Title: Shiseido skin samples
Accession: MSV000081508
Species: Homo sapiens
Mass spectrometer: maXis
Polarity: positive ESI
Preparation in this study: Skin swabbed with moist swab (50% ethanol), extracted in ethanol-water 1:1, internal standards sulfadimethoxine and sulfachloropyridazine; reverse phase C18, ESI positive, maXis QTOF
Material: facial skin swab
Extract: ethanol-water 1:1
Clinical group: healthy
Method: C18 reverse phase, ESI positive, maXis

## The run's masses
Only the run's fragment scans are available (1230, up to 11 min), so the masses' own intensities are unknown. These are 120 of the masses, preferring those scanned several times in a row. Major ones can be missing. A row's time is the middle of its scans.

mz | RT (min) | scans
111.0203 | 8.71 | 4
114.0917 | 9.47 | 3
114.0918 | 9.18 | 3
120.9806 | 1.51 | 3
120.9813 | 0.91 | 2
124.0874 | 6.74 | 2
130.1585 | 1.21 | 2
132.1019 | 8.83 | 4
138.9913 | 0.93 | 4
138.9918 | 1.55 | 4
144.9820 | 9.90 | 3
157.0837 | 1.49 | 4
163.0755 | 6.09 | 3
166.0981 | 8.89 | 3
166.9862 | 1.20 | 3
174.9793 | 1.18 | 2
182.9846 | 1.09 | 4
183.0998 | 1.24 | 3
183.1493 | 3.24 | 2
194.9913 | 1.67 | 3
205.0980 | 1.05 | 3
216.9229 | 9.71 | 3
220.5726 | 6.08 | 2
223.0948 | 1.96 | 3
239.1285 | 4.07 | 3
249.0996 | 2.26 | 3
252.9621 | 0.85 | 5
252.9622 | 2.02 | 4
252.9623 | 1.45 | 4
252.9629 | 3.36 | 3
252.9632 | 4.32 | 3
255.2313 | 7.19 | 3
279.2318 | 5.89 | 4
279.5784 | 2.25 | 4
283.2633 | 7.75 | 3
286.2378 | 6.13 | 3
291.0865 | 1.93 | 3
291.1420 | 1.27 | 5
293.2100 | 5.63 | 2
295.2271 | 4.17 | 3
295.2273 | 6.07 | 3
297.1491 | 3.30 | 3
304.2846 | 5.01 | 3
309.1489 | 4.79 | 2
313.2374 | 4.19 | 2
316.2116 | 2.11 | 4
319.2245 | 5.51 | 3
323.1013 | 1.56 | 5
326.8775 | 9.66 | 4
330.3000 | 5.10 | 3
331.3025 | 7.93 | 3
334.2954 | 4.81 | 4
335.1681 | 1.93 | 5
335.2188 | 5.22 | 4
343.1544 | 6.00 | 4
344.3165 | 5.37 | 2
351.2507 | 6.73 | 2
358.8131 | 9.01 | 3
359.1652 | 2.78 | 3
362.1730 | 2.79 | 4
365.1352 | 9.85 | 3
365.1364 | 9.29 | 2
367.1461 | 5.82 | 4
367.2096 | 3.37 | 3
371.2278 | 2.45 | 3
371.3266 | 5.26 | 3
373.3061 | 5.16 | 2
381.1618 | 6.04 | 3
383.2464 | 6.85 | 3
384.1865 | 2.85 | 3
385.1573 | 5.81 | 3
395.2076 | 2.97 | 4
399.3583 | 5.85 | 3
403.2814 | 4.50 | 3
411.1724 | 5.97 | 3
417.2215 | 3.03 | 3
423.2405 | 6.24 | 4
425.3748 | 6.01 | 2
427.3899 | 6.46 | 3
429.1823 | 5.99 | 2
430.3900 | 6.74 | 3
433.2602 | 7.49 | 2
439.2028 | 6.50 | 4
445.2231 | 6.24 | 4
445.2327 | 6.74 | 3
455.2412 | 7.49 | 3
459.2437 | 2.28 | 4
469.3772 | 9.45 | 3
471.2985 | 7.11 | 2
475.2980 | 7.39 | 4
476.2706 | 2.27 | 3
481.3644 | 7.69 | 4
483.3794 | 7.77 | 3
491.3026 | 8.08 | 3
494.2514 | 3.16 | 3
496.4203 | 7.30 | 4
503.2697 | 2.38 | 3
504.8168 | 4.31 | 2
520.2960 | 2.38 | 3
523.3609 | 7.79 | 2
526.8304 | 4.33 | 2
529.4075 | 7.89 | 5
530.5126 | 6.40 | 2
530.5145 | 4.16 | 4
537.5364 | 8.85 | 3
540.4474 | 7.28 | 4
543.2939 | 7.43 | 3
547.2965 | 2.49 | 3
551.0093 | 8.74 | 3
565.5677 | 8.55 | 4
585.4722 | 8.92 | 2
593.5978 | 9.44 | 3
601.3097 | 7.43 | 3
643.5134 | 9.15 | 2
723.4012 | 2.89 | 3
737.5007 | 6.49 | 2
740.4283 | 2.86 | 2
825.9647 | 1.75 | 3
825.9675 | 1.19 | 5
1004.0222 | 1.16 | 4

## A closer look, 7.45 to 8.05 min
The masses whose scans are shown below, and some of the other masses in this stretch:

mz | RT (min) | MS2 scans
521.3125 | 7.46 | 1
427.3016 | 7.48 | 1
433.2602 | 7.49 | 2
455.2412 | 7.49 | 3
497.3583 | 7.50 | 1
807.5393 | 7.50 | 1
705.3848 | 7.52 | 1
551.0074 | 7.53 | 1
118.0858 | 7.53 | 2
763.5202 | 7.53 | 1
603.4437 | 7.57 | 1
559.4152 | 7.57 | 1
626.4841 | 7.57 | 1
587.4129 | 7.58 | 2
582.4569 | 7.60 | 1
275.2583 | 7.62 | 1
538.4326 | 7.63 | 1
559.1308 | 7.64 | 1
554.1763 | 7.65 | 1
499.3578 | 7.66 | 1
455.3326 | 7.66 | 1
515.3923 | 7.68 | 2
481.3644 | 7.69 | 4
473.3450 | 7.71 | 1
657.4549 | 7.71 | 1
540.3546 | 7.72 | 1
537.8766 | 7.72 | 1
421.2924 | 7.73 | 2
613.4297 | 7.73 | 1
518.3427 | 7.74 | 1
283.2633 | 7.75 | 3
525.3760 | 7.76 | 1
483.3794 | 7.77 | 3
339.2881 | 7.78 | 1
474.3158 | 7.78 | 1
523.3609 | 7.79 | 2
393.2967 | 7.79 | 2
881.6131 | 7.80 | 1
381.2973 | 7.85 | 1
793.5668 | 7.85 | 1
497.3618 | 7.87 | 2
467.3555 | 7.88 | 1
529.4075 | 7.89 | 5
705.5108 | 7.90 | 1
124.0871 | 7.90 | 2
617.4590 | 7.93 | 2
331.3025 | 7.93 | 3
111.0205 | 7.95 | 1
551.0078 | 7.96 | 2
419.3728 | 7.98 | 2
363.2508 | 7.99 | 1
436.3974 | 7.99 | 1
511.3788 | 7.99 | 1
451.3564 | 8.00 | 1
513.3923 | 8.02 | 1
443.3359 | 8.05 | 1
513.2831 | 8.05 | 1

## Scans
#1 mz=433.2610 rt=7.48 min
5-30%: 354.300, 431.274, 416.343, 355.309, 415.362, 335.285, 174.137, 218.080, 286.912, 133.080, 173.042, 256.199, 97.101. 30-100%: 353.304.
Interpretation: Mass differences fit SO3 to 353.304. Low-mass fragments fit 97.101 C7H13+. No formula scored well. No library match.

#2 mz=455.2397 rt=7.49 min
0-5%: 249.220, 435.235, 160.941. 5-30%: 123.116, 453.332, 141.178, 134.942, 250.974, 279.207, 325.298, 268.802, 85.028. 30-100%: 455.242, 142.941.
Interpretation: Mass differences fit HF to 435.235, C6H8O6 to 279.207. No formula scored well. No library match.

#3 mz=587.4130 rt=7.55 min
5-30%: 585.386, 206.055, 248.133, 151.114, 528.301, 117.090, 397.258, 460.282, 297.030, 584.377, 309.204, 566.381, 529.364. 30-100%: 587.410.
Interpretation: Ion formula C30H60NaO9+; adduct and structure open. Another ion of the same compound would help confirm this.

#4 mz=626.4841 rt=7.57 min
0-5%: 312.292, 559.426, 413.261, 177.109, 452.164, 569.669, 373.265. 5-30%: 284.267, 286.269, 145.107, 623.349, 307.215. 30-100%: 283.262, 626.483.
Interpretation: [M+NH4]+ of C32H64O10; a weak lead is CCCCCCCCCCCCCCCC(=O)OCCOCCOCCOCCOCCOCCOCCOCCO or something close to it. This scan alone may not settle the call. Estimated probability 0.65.
Annotated peaks: 626.483: C32H68NO10+ (precursor); 559.426: C31H59O8+; 312.292: C19H38NO2+; 283.262: C18H35O2+

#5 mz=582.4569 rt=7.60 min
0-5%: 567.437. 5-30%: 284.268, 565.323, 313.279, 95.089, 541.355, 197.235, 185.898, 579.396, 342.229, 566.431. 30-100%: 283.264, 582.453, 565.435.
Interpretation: [M+NH4]+ of C30H60O9; a weak lead is CCCCCCCCCCCCCCCC(=O)OCCOCCOCCOCCOCCOCCOCCO or something close to it. Estimated probability 0.69. Likely class: Fatty Acyls.
Annotated peaks: 582.453: C30H64NO9+ (precursor); 566.431: C29H60NO9+; 565.435: C30H61O9+; 283.264: C18H35O2+

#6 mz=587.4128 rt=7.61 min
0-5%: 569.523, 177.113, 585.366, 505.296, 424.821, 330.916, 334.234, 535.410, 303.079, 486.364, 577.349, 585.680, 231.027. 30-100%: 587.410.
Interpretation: Comes out with scan 5, and together they fit one molecule, C30H60O9, as [M+NH4]+ there and [M+Na]+ here. So this ion is probably C30H60NaO9+.

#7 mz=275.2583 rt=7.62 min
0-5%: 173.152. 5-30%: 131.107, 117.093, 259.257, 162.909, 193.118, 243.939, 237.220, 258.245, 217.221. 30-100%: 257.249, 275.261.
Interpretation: Ion C16H35O3+, likely [M+H]+ of C16H34O3; structure open. This scan alone may not settle the call. Estimated probability 0.80.
Annotated peaks: 275.261: C16H35O3+ (precursor); 257.249: C16H33O2+; 131.107: C7H15O2+

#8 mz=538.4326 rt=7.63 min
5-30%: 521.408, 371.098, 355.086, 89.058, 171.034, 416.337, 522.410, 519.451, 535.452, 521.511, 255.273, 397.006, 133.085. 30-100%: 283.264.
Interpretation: [M+NH4]+ of C28H56O8; a weak lead is CCCCCCCCCCCCCCCC(=O)OCCOCCOCCOCCOCCOCCO or something close to it. Estimated probability 0.66. Likely class: Fatty Acyls. This scan alone may not settle the call.
Annotated peaks: 521.408: C28H57O8+; 283.264: C18H35O2+

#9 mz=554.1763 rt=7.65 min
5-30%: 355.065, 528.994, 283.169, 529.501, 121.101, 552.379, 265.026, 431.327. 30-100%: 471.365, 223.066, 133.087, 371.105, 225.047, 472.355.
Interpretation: Reads as siloxane background ion. This scan alone may not settle the call. Estimated probability 0.93.

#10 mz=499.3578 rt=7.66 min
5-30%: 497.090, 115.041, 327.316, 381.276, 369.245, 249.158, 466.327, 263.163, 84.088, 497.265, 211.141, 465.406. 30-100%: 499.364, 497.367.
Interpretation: Ion formula probably C26H52NaO7+. Another ion of the same compound would help confirm this.

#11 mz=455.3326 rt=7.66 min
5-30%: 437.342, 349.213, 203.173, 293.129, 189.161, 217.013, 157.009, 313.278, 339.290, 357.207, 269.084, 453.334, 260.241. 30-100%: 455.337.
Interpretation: Ion formula probably C24H48NaO6+. Another ion of the same compound would help confirm this.

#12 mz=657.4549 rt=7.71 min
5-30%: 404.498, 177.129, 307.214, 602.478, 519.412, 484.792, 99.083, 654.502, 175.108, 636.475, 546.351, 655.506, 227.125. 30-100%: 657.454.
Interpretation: Ion formula probably C34H66NaO10+. Another ion of the same compound would help confirm this.

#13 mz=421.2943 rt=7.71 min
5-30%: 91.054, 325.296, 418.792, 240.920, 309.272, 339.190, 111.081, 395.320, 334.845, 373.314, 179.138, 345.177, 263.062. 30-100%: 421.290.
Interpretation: Ion formula C23H42NaO5+; adduct and structure open. Another ion of the same compound would help confirm this.

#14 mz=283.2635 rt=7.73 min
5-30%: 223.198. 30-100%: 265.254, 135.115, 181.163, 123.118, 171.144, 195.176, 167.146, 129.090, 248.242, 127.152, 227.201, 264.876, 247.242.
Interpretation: Mass differences fit H2O to 265.254, 2 H2O to 247.242, C4H8 to 227.201. Low-mass fragments fit 123.118 C9H15+. No formula scored well. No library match.

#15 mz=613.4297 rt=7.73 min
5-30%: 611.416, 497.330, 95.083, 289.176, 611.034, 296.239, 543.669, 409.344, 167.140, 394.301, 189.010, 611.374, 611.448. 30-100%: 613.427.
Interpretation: Ion formula C32H62NaO9+; adduct and structure open. Another ion of the same compound would help confirm this.

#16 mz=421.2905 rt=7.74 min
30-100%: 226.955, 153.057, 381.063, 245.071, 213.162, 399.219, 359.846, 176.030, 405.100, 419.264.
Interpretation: Ion formula probably C23H42NaO5+. Another ion of the same compound would help confirm this. Much of the strong signal is not assigned to this ion.

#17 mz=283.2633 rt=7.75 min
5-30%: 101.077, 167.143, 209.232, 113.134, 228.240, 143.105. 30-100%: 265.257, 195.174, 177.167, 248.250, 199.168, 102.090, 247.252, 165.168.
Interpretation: Ion formula C18H35O2+; adduct and structure open. Much of the strong signal is not assigned to this ion.

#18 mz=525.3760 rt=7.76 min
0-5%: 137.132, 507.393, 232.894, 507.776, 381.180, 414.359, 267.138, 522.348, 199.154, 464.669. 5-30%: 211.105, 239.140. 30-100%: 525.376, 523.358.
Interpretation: Ion formula C28H54NaO7+; adduct and structure open. This scan alone may not settle the call.

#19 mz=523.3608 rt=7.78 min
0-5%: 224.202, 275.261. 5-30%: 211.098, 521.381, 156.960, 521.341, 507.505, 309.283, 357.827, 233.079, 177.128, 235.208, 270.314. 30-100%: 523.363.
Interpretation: Ion formula C28H52NaO7+; adduct and structure open. Another ion of the same compound would help confirm this.

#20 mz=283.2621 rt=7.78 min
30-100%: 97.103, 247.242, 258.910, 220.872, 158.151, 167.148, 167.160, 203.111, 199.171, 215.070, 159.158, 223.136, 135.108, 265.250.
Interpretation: Ion formula probably C18H35O2+. Much of the strong signal is not assigned to this ion.

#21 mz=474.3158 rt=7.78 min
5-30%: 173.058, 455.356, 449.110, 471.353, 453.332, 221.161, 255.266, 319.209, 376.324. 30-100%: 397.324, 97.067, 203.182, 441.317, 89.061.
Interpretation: Low-mass fragments fit 97.067 C6H9O+, 89.061 C4H9O2+. No formula scored well. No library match.

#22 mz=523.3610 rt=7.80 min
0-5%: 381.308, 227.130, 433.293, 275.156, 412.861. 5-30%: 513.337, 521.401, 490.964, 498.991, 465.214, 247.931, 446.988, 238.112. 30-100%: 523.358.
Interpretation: Ion formula C28H52NaO7+; adduct and structure open. Another ion of the same compound would help confirm this.

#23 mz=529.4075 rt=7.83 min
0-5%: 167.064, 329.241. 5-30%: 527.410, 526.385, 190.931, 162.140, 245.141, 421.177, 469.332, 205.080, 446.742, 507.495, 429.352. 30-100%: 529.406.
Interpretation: Ion formula probably C28H58NaO7+. Another ion of the same compound would help confirm this.

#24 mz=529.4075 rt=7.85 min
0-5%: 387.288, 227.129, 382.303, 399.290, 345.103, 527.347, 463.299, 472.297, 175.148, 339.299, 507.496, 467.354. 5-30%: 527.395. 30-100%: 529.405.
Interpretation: Ion formula probably C28H58NaO7+. Another ion of the same compound would help confirm this.

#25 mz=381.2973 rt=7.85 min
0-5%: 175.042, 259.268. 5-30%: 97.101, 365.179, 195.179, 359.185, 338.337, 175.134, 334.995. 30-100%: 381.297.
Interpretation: Ion formula C21H42NaO4+; adduct and structure open. Another ion of the same compound would help confirm this.

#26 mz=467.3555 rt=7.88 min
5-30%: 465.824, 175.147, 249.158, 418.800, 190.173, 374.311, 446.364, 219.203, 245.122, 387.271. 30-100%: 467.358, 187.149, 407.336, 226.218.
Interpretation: Ion formula probably C31H47O3+. This scan alone may not settle the call.

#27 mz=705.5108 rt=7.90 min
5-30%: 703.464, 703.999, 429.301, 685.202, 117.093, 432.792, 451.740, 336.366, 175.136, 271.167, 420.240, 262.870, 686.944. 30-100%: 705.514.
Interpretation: Ion formula probably C36H74NaO11+. Another ion of the same compound would help confirm this.

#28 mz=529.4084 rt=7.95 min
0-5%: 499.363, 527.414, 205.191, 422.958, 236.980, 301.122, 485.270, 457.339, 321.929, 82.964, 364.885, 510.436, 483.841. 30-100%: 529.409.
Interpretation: Ion formula probably C28H58NaO7+. Another ion of the same compound would help confirm this.

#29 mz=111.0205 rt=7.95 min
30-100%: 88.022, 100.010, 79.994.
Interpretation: Ion formula probably C2H8O3P+.

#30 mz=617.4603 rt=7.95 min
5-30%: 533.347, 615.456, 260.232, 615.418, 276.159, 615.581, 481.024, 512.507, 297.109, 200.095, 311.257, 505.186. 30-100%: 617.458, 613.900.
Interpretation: Ion formula probably C32H66NaO9+. Another ion of the same compound would help confirm this. Much of the strong signal is not assigned to this ion.

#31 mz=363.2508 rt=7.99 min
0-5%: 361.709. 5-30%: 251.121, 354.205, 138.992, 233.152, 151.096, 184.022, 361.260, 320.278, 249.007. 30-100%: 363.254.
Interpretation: Ion formula probably C22H35O4+. This scan alone may not settle the call.

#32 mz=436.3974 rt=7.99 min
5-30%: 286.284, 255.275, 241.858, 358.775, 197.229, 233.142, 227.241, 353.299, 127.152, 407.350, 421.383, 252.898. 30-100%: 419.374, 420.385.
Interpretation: [M+NH4]+ of C24H50O5; a weak lead is 2-[2-[2-(2-hexadecoxyethoxy)ethoxy]ethoxy]ethanol, CCCCCCCCCCCCCCCCOCCOCCOCCOCCO or something close to it. This scan alone may not settle the call. Estimated probability 0.58.
Annotated peaks: 419.374: C24H51O5+

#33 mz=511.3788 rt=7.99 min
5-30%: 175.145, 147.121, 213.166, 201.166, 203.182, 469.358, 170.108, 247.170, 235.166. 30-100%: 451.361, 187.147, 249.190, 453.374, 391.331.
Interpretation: Ion formula probably C33H51O4+.

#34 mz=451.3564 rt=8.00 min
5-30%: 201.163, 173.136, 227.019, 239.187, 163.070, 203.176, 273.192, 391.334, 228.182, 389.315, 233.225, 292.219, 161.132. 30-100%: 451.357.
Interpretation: Ion formula C31H47O2+; adduct and structure open. This scan alone may not settle the call. Much of the strong signal is not assigned to this ion.

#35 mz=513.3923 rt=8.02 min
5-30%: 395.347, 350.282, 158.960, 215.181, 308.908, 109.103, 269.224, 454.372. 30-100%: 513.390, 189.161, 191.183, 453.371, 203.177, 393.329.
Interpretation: Mass differences fit C2H4O2 to 453.371. Low-mass fragments fit 109.103 C8H13+. No formula scored well. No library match.

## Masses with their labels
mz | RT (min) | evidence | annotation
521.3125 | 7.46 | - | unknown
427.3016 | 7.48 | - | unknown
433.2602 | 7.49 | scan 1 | unknown
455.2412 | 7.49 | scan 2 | unknown
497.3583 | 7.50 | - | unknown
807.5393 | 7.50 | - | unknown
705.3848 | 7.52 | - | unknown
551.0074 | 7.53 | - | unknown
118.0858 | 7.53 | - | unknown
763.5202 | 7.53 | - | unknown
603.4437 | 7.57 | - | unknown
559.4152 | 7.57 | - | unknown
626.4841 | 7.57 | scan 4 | tentatively CCCCCCCCCCCCCCCC(=O)OCCOCCOCCOCCOCCOCCOCCOCCO or an isomer, C32H64O10 [M+NH4]+, usually a lab contaminant
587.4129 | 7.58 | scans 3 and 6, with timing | probably [M+Na]+ of the molecule that gives 582.4569 (tentatively CCCCCCCCCCCCCCCC(=O)OCCOCCOCCOCCOCCOCCOCCO or an isomer), usually a lab contaminant
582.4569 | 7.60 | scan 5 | tentatively CCCCCCCCCCCCCCCC(=O)OCCOCCOCCOCCOCCOCCOCCO or an isomer, C30H60O9 [M+NH4]+, usually a lab contaminant
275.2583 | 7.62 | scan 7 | probably C16H34O3 [M+H]+
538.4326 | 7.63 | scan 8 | tentatively CCCCCCCCCCCCCCCC(=O)OCCOCCOCCOCCOCCOCCO or an isomer, C28H56O8 [M+NH4]+, usually a lab contaminant
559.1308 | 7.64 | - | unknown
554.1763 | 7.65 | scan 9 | probably a siloxane background ion
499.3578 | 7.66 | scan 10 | tentatively C26H52NaO7+
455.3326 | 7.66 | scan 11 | tentatively C24H48NaO6+
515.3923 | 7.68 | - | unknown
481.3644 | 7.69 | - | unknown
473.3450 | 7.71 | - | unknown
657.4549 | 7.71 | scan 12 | tentatively C34H66NaO10+
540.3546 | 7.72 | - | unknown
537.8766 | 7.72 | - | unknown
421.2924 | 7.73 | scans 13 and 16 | probably C23H42NaO5+
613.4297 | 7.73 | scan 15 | probably C32H62NaO9+
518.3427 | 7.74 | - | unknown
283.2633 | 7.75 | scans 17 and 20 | probably C18H35O2+ (the spectrum may be mixed)
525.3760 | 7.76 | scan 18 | probably C28H54NaO7+
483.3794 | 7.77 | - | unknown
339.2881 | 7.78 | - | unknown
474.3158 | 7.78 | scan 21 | unknown
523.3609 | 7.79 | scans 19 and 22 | probably C28H52NaO7+
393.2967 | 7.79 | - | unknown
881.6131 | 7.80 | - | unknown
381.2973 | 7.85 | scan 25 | probably C21H42NaO4+
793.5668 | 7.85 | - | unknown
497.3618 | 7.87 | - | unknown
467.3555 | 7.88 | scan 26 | tentatively C31H47O3+
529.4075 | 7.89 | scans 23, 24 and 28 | tentatively C28H58NaO7+
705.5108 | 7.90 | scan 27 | tentatively C36H74NaO11+
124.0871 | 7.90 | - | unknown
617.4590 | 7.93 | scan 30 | tentatively C32H66NaO9+ (the spectrum may be mixed)
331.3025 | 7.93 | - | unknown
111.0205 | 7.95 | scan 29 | tentatively C2H8O3P+
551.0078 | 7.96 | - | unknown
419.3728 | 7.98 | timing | probably [M+H]+ of the molecule that gives 436.3974 (C24H50O5), usually a lab contaminant
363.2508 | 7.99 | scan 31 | tentatively C22H35O4+
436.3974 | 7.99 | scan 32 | tentatively 2-[2-[2-(2-hexadecoxyethoxy)ethoxy]ethoxy]ethanol or an isomer, C24H50O5 [M+NH4]+, usually a lab contaminant
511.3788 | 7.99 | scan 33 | tentatively C33H51O4+
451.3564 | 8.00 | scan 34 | probably C31H47O2+ (the spectrum may be mixed)
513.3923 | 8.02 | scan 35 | unknown
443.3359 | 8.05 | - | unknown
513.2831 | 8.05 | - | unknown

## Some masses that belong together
- At 7.60 min, 2 masses probably come from one molecule, tentatively CCCCCCCCCCCCCCCC(=O)OCCOCCOCCOCCOCCOCCOCCO or an isomer (C30H60O9), usually a lab contaminant: 582.4569 [M+NH4]+ and 587.4129 [M+Na]+.
- At 7.99 min, 2 masses probably come from one molecule, tentatively 2-[2-[2-(2-hexadecoxyethoxy)ethoxy]ethoxy]ethanol or an isomer (C24H50O5), usually a lab contaminant: 436.3974 [M+NH4]+ and 419.3728 [M+H]+.